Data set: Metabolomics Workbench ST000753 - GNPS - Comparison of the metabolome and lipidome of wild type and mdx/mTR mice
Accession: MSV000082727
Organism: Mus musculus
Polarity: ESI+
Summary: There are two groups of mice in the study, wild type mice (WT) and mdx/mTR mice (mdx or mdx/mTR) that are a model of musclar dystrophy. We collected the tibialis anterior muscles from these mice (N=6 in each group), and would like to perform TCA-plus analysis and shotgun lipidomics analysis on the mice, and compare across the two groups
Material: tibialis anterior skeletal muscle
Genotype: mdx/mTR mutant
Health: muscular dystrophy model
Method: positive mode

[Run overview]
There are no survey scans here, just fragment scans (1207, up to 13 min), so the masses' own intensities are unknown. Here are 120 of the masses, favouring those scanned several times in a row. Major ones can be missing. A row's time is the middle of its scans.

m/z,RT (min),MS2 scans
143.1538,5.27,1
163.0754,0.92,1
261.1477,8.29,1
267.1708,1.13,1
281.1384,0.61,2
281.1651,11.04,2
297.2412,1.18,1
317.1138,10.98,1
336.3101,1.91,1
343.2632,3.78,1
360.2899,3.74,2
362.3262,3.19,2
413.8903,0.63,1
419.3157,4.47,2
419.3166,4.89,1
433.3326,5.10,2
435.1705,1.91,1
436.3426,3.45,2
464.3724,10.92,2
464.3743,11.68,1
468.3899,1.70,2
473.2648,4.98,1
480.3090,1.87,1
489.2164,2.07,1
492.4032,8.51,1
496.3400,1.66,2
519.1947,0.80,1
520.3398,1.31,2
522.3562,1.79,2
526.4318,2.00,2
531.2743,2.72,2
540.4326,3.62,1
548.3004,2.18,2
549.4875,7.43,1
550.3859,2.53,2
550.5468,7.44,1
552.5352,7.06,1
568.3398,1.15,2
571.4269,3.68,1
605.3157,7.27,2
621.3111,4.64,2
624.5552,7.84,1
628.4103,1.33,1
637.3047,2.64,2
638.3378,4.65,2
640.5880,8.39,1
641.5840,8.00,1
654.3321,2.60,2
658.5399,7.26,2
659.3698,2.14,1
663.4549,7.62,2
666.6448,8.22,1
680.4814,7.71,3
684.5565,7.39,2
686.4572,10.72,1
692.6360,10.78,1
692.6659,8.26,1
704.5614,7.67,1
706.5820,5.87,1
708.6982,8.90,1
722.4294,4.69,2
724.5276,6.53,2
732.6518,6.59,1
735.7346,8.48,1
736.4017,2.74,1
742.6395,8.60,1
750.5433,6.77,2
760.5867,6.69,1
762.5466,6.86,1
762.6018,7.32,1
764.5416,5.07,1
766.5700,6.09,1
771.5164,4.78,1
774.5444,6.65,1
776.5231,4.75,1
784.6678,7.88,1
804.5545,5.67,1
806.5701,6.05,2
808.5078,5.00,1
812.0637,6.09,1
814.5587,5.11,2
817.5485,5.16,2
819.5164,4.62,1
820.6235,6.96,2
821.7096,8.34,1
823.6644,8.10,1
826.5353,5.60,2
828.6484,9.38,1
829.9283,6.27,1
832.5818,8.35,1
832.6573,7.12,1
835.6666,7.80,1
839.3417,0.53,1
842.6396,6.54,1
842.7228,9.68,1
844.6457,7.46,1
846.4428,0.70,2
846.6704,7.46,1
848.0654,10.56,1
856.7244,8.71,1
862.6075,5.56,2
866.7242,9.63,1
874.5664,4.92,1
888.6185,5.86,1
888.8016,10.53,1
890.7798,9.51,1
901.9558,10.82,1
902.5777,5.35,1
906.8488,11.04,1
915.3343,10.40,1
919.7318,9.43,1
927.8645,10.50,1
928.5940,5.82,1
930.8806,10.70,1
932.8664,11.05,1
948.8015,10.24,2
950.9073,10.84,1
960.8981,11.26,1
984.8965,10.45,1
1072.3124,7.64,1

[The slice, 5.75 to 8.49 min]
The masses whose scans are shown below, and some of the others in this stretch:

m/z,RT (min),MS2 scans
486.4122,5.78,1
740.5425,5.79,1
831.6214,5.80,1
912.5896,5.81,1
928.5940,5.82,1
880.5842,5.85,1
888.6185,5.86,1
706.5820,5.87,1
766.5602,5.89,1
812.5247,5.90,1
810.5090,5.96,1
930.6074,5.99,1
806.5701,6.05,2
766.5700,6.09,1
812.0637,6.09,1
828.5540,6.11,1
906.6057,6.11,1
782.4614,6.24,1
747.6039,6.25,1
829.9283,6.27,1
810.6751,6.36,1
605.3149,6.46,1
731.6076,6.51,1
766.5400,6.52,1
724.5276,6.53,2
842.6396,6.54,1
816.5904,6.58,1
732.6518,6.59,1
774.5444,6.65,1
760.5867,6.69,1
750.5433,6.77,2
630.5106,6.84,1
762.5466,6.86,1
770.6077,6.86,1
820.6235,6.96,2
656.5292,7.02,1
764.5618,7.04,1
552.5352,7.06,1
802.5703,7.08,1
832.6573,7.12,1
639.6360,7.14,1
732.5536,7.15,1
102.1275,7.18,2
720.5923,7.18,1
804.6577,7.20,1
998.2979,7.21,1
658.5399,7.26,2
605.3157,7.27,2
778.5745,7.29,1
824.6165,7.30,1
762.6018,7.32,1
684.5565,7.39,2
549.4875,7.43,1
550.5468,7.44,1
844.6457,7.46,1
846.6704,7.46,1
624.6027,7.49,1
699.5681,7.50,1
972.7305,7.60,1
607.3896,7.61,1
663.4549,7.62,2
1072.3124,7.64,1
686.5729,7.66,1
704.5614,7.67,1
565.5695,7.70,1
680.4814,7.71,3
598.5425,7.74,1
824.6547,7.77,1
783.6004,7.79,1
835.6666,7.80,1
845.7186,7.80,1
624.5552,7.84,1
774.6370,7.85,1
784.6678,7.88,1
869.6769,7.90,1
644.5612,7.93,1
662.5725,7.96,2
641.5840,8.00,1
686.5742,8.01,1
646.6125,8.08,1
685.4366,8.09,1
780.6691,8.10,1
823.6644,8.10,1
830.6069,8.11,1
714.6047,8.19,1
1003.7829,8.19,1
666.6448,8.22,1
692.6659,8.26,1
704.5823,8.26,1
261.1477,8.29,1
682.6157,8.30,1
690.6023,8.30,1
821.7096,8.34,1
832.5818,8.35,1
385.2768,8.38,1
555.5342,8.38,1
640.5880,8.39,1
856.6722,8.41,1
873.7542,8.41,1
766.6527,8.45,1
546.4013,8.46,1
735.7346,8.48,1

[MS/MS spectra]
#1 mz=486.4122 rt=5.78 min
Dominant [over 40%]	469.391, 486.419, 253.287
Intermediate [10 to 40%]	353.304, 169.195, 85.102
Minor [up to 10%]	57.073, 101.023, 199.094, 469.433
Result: Small ions: 169.195 C12H25+, 101.023 C4H5O3+, 85.102 C6H13+.

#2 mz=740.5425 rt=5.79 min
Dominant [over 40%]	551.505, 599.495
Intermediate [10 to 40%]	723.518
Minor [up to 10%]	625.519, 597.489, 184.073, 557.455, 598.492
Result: Level 3: PG 32:0 | C38H75O10P | [M+NH4]+. Sum composition; the individual chains are not resolved.
Annotated peaks: 551.505 C35H67O4+; 723.518 C38H76O10P+ loss of NH3

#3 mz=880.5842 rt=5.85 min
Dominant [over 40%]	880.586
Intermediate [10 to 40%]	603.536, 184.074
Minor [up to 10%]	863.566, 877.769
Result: Ion formula probably C45H87NO13P+. Estimated probability 0.86. Class: Glycerophospholipids.
Annotated peaks: 184.074 C5H15NO4P+; 603.536 C39H71O4+; 863.566 C45H84O13P+ loss of NH3; 880.586 precursor

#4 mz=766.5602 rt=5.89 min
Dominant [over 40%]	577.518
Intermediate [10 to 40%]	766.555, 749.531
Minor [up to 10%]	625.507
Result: Level 3: PG 34:1 | C40H77O10P | [M+NH4]+.
Annotated peaks: 577.518 C37H69O4+; 749.531 C40H78O10P+ loss of NH3; 766.555 precursor

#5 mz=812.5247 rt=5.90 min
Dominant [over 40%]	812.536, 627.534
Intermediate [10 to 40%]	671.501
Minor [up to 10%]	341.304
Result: Fragments are those of a phosphatidylethanolamine. Mass fits PE 42:10, C47H74NO8P, as [M+H]+.
Annotated peaks: 341.304 C21H41O3+; 627.534 C41H71O4+

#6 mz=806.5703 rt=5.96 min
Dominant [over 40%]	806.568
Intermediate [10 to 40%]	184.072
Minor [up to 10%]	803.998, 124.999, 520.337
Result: Level 3: PC 38:6 | C46H80NO8P | [M+H]+. Sum composition; the individual chains are not resolved.
Annotated peaks: 124.999 C2H6O4P+; 184.072 C5H15NO4P+; 806.568 precursor

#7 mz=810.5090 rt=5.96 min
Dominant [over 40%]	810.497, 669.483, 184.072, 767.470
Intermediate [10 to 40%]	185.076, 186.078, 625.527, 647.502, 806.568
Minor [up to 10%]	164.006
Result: Ion formula probably C45H74NNaO8P+.

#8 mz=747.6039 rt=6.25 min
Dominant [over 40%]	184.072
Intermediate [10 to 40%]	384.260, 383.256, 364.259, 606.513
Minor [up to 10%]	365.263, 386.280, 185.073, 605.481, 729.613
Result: Ranked ion formulas (unconfirmed): C41H84N2O7P+, score 0.10.

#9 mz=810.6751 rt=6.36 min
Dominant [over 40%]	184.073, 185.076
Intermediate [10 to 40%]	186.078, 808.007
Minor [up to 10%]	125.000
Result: Ion formula probably C48H93NO6P+. Estimated probability 0.82.
Annotated peaks: 125.000 C2H6O4P+; 184.073 C5H15NO4P+

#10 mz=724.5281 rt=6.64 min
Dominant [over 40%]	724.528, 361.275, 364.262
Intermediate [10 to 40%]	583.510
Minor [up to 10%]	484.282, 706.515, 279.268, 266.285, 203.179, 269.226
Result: Tentatively the lipid PE O-36:5 (C41H74NO7P, [M+H]+). Estimated probability 0.59.
Annotated peaks: 203.179 C15H23+; 266.285 C18H36N+; 269.226 C20H29+; 279.268 C19H35O+; 361.275 C23H37O3+; 484.282 C25H43NO6P+; 583.510 C39H67O3+; 706.515 C41H73NO6P+ loss of H2O; 724.528 precursor

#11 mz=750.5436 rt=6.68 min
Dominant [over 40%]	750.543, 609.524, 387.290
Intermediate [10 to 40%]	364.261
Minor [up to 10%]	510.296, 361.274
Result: Likely formula C43H76NO7P ([M+H]+, ion C43H77NO7P+). Estimated probability 0.99. Class: Glycerophospholipids.
Annotated peaks: 361.274 C23H37O3+; 387.290 C25H39O3+; 510.296 C27H45NO6P+; 609.524 C41H69O3+; 750.543 precursor

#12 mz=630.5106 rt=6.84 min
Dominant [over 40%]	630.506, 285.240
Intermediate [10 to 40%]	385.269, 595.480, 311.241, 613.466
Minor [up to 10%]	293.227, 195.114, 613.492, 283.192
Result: Composition C39H68NO5+; not identified further. A better scan would help confirm this.

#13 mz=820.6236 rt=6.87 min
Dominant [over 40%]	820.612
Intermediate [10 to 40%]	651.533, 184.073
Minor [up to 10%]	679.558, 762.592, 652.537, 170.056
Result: [M+H]+ of PC O-40:6, C48H86NO7P (rule-based lipid annotation). Sum composition; the individual chains are not resolved.
Annotated peaks: 184.073 C5H15NO4P+; 820.612 precursor

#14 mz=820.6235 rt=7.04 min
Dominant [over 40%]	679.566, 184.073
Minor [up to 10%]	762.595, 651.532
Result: Likely formula C48H86NO7P ([M+H]+, ion C48H87NO7P+). Estimated probability 0.79.
Annotated peaks: 184.073 C5H15NO4P+

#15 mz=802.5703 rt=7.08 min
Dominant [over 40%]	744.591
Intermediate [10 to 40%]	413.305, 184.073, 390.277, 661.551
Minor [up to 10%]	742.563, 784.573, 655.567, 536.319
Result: Composition C47H81NO7P+; not identified further.

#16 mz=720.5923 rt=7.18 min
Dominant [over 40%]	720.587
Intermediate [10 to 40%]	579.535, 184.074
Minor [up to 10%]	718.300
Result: Probably PC O-32:0, C40H82NO7P, as [M+H]+. Estimated probability 0.82.
Annotated peaks: 184.074 C5H15NO4P+; 579.535 C37H71O4+; 720.587 precursor

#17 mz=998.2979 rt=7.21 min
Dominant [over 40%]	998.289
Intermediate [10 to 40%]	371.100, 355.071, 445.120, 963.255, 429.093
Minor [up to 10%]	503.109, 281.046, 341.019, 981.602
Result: Reads as siloxane background ion. Estimated probability 0.95.

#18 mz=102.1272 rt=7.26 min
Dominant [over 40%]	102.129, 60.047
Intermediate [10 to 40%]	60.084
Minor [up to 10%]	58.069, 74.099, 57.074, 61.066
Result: Ion formula probably C6H16N+.

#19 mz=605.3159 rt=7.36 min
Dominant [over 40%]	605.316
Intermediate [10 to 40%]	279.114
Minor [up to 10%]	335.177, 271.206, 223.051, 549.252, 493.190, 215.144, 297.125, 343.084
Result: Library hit: Bis (2,4-di-tert-butylphenyl) pentaerythritol diphosphite; C33H50O6P2; [M+H]+; CC(C)(C)c1ccc(OP2OCC3(CO2)COP(Oc2ccc(C(C)(C)C)cc2C(C)(C)C)OC3)c(C(C)(C)C)c1.
Annotated peaks: 215.144 C15H19O+; 223.051 C11H12O3P+; 271.206 C19H27O+; 279.114 C15H20O3P+; 335.177 C19H28O3P+; 605.316 precursor

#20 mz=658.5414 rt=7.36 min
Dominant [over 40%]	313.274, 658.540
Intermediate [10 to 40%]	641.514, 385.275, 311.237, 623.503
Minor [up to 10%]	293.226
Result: Level 3: DG 16:0_22:6 | C41H68O5 | [M+NH4]+. Chain lengths come from the fragments; sn-positions and double-bond positions are open.
Annotated peaks: 293.226 C22H29+; 311.237 C22H31O+; 313.274 C19H37O3+; 385.275 C25H37O3+; 623.503 C41H67O4+ loss of H2O + NH3; 641.514 C41H69O5+ loss of NH3; 658.540 precursor

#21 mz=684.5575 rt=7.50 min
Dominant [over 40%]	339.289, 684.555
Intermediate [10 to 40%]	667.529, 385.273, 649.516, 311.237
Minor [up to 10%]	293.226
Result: DG 18:1_22:6, C43H70O5, [M+NH4]+; diacylglycerol by its class-specific fragments. Chain lengths come from the fragments; sn-positions and double-bond positions are open.
Annotated peaks: 293.226 C22H29+; 311.237 C22H31O+; 339.289 C21H39O3+; 385.273 C25H37O3+; 649.516 C43H69O4+ loss of H2O + NH3; 667.529 C43H71O5+ loss of NH3; 684.555 precursor

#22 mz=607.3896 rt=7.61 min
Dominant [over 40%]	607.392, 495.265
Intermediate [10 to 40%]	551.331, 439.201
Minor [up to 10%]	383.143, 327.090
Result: Likely formula C38H55O4P ([M+H]+, ion C38H56O4P+). Estimated probability 0.87. Class: Organic phosphoric acids and derivatives.
Annotated peaks: 439.201 C26H32O4P+; 495.265 C30H40O4P+; 551.331 C34H48O4P+ loss of C4H8; 607.392 precursor
Candidates for C38H55O4P [M+H]+, with the chance of each: 16% CC(C)(C)c1ccc(OP(=O)(Oc2ccc(C(C)(C)C)cc2C(C)(C)C)Oc2ccc(C(C)(C)C)cc2C(C)(C)C)cc1 (in silico); 4% (2-tert-butylphenyl) bis(2,4-ditert-butylphenyl) phosphate, CC(C)(C)c1ccc(OP(=O)(Oc2ccccc2C(C)(C)C)Oc2ccc(C(C)(C)C)cc2C(C)(C)C)c(C(C)(C)C)c1; 80% something else

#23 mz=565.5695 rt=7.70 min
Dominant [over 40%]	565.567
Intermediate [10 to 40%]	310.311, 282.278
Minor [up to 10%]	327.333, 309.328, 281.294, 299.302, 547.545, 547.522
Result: Likely N-[2-(hexadecanoylamino)ethyl]octadecanamide, CCCCCCCCCCCCCCCCCC(=O)NCCNC(=O)CCCCCCCCCCCCCCC or a close isomer (C36H72N2O2, [M+H]+). Estimated probability 0.73. Class: Fatty Acyls.
Annotated peaks: 281.294 C18H37N2+; 282.278 C18H36NO+; 309.328 C20H41N2+; 310.311 C20H40NO+; 565.567 precursor

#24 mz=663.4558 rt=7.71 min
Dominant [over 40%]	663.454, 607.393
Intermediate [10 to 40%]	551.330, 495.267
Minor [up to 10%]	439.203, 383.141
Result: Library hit: Tris(2,4-di-tert-butylphenyl)phosphate; C42H63O4P; [M+H]+; CC(C)(C)c1ccc(OP(=O)(Oc2ccc(C(C)(C)C)cc2C(C)(C)C)Oc2ccc(C(C)(C)C)cc2C(C)(C)C)c(C(C)(C)C)c1. A positional isomer or stereoisomer could give the same spectrum. Compound class: Organic acids and derivatives > Organic phosphoric acids and derivatives.
Annotated peaks: 383.141 C22H24O4P+; 439.203 C26H32O4P+; 495.267 C30H40O4P+; 551.330 C34H48O4P+; 607.393 C38H56O4P+ loss of C4H8; 663.454 precursor

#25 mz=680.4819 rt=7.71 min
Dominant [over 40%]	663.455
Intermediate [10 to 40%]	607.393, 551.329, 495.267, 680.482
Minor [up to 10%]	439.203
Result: [M+NH4]+ of C42H63O4P, probably Tris(2,4-di-tert-butylphenyl)phosphate, CC(C)(C)c1ccc(OP(=O)(Oc2ccc(C(C)(C)C)cc2C(C)(C)C)Oc2ccc(C(C)(C)C)cc2C(C)(C)C)c(C(C)(C)C)c1. Estimated probability 0.73. Class: Organic phosphoric acids and derivatives.
Annotated peaks: 495.267 C30H40O4P+; 551.329 C34H48O4P+; 607.393 C38H56O4P+ loss of C4H11N; 663.455 C42H64O4P+ loss of NH3; 680.482 precursor
Candidates for C42H63O4P [M+NH4]+, with the chance of each: 73% Tris(2,4-di-tert-butylphenyl)phosphate, CC(C)(C)c1ccc(OP(=O)(Oc2ccc(C(C)(C)C)cc2C(C)(C)C)Oc2ccc(C(C)(C)C)cc2C(C)(C)C)c(C(C)(C)C)c1; 4% tris(3,5-ditert-butylphenyl) phosphate, CC(C)(C)c1cc(OP(=O)(Oc2cc(C(C)(C)C)cc(C(C)(C)C)c2)Oc2cc(C(C)(C)C)cc(C(C)(C)C)c2)cc(C(C)(C)C)c1; 23% something else

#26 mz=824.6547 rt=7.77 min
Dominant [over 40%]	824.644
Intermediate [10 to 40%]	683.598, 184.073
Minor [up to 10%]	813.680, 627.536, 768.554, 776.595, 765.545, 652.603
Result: Likely formula C48H90NO7P ([M+H]+, ion C48H91NO7P+). Estimated probability 0.77.
Annotated peaks: 184.073 C5H15NO4P+; 627.536 C41H71O4+; 683.598 C45H79O4+; 776.595 C46H83NO6P+; 824.644 precursor

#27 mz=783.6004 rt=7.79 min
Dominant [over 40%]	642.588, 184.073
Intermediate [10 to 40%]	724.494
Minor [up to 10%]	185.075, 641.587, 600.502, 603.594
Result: Ion formula probably C44H84N2O7P+.

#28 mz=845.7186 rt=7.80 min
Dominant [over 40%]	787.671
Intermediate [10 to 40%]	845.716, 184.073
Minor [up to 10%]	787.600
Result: Composition C48H97N2O9+; not identified further. A better scan would help confirm this.

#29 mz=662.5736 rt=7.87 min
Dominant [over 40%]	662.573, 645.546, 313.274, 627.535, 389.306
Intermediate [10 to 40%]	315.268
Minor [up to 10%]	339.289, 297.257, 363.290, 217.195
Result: Level 3: DG 16:0_22:4 | C41H72O5 | [M+NH4]+.
Annotated peaks: 297.257 C22H33+; 313.274 C19H37O3+; 315.268 C22H35O+; 339.289 C21H39O3+; 363.290 C23H39O3+; 389.306 C25H41O3+; 627.535 C41H71O4+ loss of H2O + NH3; 645.546 C41H73O5+ loss of NH3; 662.573 precursor

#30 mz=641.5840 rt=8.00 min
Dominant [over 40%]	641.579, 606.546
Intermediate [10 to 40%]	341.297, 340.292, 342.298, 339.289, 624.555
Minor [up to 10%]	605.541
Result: Ion formula probably C38H77N2O5+. Another ion of the same compound would help confirm this. Estimated probability 0.51.
Annotated peaks: 339.289 C21H39O3+; 341.297 C23H37N2+; 342.298 C20H40NO3+; 606.546 C38H72NO4+ loss of H2O + NH3; 624.555 C38H74NO5+ loss of NH3; 641.579 precursor

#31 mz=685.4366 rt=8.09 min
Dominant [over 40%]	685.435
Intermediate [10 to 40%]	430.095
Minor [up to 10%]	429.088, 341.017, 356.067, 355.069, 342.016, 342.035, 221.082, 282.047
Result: Reads as siloxane background ion. Estimated probability 0.95.

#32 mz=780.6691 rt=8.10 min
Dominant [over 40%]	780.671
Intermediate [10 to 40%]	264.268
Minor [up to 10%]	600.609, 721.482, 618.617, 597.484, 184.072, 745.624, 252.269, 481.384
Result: Likely formula C47H91NO8 ([M+H-H2O]+, ion C47H90NO7+). Estimated probability 0.86.
Annotated peaks: 252.269 C17H34N+; 264.268 C18H34N+; 600.609 C41H78NO+; 618.617 C41H80NO2+; 780.671 precursor

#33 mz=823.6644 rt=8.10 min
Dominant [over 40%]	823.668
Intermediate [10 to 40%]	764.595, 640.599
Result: Lipid SM 41:1;O2 (C46H93N2O6P, [M+Na]+); chains and positions are not fixed. Estimated probability 0.95.
Annotated peaks: 764.595 C43H84NNaO6P+ loss of C3H9N; 823.668 precursor

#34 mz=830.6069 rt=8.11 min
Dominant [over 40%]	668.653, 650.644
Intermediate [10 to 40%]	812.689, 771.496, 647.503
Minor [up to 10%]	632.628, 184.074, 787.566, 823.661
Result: Ion formula probably C49H85NO7P+.

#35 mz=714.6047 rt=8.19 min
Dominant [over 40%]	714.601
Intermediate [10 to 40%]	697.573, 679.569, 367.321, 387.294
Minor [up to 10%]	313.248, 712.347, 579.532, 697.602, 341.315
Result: Likely formula C45H76O5 ([M+NH4]+, ion C45H80NO5+). Estimated probability 0.92. Class: Glycerolipids. A better scan would help confirm this.
Annotated peaks: 367.321 C23H43O3+; 579.532 C37H71O4+; 679.569 C45H75O4+ loss of H2O + NH3; 697.573 C45H77O5+ loss of NH3; 697.602 C45H79NO4+•; 714.601 precursor

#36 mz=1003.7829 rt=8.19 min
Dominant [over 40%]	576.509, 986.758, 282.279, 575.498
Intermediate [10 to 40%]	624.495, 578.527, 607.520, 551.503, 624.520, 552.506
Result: Ion formula probably C59H108N2O8P+. Estimated probability 0.59.
Annotated peaks: 282.279 C18H36NO+; 576.509 C33H71NO4P+; 986.758 C59H105NO8P+ loss of NH3

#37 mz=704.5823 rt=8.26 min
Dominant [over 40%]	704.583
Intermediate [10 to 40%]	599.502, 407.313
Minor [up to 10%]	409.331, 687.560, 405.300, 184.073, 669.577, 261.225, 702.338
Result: Likely formula C43H74O6 ([M+NH4]+, ion C43H78NO6+). Estimated probability 0.98. Class: Glycerolipids.
Annotated peaks: 405.300 C25H41O4+; 407.313 C25H43O4+; 409.331 C25H45O4+; 599.502 C39H67O4+; 704.583 precursor

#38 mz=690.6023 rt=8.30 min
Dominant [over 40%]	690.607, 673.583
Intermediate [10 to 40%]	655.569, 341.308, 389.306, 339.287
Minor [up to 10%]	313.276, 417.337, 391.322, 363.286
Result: Composition C43H80NO5+; not identified further. Estimated probability 0.96. Class: Glycerolipids.
Annotated peaks: 313.276 C22H35N+•; 341.308 C24H39N+•; 389.306 C25H41O3+; 391.322 C25H43O3+; 417.337 C27H45O3+; 655.569 C43H75O4+ loss of H2O + NH3; 690.607 precursor

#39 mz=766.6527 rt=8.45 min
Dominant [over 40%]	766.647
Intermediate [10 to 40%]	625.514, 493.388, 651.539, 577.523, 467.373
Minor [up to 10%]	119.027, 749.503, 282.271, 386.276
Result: Unassigned.

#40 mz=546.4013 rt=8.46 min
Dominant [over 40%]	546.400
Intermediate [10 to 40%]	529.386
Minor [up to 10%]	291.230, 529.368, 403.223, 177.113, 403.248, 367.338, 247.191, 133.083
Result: Ion formula probably C29H56NO8+. The call may need more than this one scan.

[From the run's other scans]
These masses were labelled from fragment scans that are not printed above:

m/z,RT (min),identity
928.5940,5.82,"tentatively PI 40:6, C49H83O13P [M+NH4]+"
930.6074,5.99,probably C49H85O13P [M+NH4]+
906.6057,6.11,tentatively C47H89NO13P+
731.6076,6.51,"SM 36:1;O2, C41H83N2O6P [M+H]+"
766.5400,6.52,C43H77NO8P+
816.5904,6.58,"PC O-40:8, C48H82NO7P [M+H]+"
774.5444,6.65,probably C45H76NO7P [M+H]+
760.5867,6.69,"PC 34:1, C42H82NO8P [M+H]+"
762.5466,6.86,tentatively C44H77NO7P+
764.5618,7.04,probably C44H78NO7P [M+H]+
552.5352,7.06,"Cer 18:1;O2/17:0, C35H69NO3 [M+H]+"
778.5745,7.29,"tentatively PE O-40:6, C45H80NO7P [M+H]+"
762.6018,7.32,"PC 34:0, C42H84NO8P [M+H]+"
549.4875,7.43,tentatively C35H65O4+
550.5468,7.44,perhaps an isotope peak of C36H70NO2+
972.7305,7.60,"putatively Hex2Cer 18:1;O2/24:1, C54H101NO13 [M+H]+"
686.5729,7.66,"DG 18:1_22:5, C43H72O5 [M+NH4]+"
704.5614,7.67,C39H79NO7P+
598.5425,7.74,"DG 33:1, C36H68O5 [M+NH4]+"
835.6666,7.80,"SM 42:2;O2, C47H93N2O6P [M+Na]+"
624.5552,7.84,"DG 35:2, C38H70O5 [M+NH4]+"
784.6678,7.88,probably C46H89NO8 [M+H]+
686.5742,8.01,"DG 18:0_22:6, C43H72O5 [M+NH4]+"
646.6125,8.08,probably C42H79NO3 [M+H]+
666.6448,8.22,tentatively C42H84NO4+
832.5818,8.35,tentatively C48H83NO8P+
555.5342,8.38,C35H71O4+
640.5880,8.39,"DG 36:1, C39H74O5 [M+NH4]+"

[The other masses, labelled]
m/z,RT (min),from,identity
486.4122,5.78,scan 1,unknown
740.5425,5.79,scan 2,"PG 32:0 or its isomer BMP, C38H75O10P [M+NH4]+"
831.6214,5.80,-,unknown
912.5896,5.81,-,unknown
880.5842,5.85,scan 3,tentatively C45H87NO13P+
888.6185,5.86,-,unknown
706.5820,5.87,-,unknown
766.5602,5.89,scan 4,"PG 34:1 or its isomer BMP, C40H77O10P [M+NH4]+"
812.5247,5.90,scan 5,"PE 42:10, C47H74NO8P [M+H]+"
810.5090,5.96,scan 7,tentatively C45H74NNaO8P+
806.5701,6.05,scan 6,"PC 38:6, C46H80NO8P [M+H]+"
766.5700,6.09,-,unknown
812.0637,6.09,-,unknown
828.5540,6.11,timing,probably [M+Na]+ of the molecule that gives 806.5701 (PC 38:6)
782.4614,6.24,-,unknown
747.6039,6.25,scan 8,unknown
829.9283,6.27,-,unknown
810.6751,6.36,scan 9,tentatively C48H93NO6P+
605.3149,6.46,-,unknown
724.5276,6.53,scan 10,"tentatively PE O-36:5, C41H74NO7P [M+H]+"
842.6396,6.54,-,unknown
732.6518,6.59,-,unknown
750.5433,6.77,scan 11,probably C43H76NO7P [M+H]+
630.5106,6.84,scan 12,probably C39H68NO5+
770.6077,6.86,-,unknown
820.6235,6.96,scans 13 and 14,"PC O-40:6, C48H86NO7P [M+H]+"
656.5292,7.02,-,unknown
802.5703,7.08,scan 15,probably C47H81NO7P+
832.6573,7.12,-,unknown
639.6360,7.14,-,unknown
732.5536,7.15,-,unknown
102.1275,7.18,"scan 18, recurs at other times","tentatively C6H16N+ (perhaps background, or a peak's tail)"
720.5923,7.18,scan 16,"likely PC O-32:0, C40H82NO7P [M+H]+"
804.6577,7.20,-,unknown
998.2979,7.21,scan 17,probably a siloxane background ion
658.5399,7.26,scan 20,"DG 16:0_22:6, C41H68O5 [M+NH4]+"
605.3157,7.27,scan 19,"putatively Bis (2,4-di-tert-butylphenyl) pentaerythritol diphosphite, C33H50O6P2 [M+H]+, usually a lab contaminant"
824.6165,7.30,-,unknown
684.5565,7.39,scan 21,"DG 18:1_22:6, C43H70O5 [M+NH4]+"
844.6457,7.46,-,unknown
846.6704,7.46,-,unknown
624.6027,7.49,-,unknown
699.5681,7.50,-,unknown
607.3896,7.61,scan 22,probably C38H55O4P [M+H]+
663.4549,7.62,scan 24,"putatively Tris(2,4-di-tert-butylphenyl)phosphate, C42H63O4P [M+H]+, usually a lab contaminant"
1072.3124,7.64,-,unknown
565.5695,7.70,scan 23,"likely N-[2-(hexadecanoylamino)ethyl]octadecanamide or an isomer, C36H72N2O2 [M+H]+, usually a lab contaminant"
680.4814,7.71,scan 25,"likely Tris(2,4-di-tert-butylphenyl)phosphate, C42H63O4P [M+NH4]+, usually a lab contaminant"
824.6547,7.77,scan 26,probably C48H90NO7P [M+H]+
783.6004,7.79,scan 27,tentatively C44H84N2O7P+
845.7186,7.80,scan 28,probably C48H97N2O9+
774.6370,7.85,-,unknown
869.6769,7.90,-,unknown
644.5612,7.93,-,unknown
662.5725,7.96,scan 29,"DG 16:0_22:4, C41H72O5 [M+NH4]+"
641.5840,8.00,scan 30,tentatively C38H77N2O5+
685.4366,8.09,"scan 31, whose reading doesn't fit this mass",unknown
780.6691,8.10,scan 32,probably C47H91NO8 [M+H-H2O]+
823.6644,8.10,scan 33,"SM 41:1;O2, C46H93N2O6P [M+Na]+"
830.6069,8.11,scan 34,tentatively C49H85NO7P+
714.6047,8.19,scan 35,probably C45H76O5 [M+NH4]+
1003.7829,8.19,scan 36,tentatively C59H108N2O8P+
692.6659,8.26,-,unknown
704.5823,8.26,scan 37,probably C43H74O6 [M+NH4]+
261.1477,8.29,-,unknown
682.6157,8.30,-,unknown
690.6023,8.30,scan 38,C43H80NO5+
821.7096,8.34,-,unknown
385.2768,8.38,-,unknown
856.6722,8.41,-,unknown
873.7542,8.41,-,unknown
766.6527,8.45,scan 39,unknown
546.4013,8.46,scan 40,tentatively C29H56NO8+
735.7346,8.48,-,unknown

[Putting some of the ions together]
- At 6.05 min, 2 masses probably come from one molecule, PC 38:6 (C46H80NO8P): 806.5701 [M+H]+ and 828.5540 [M+Na]+.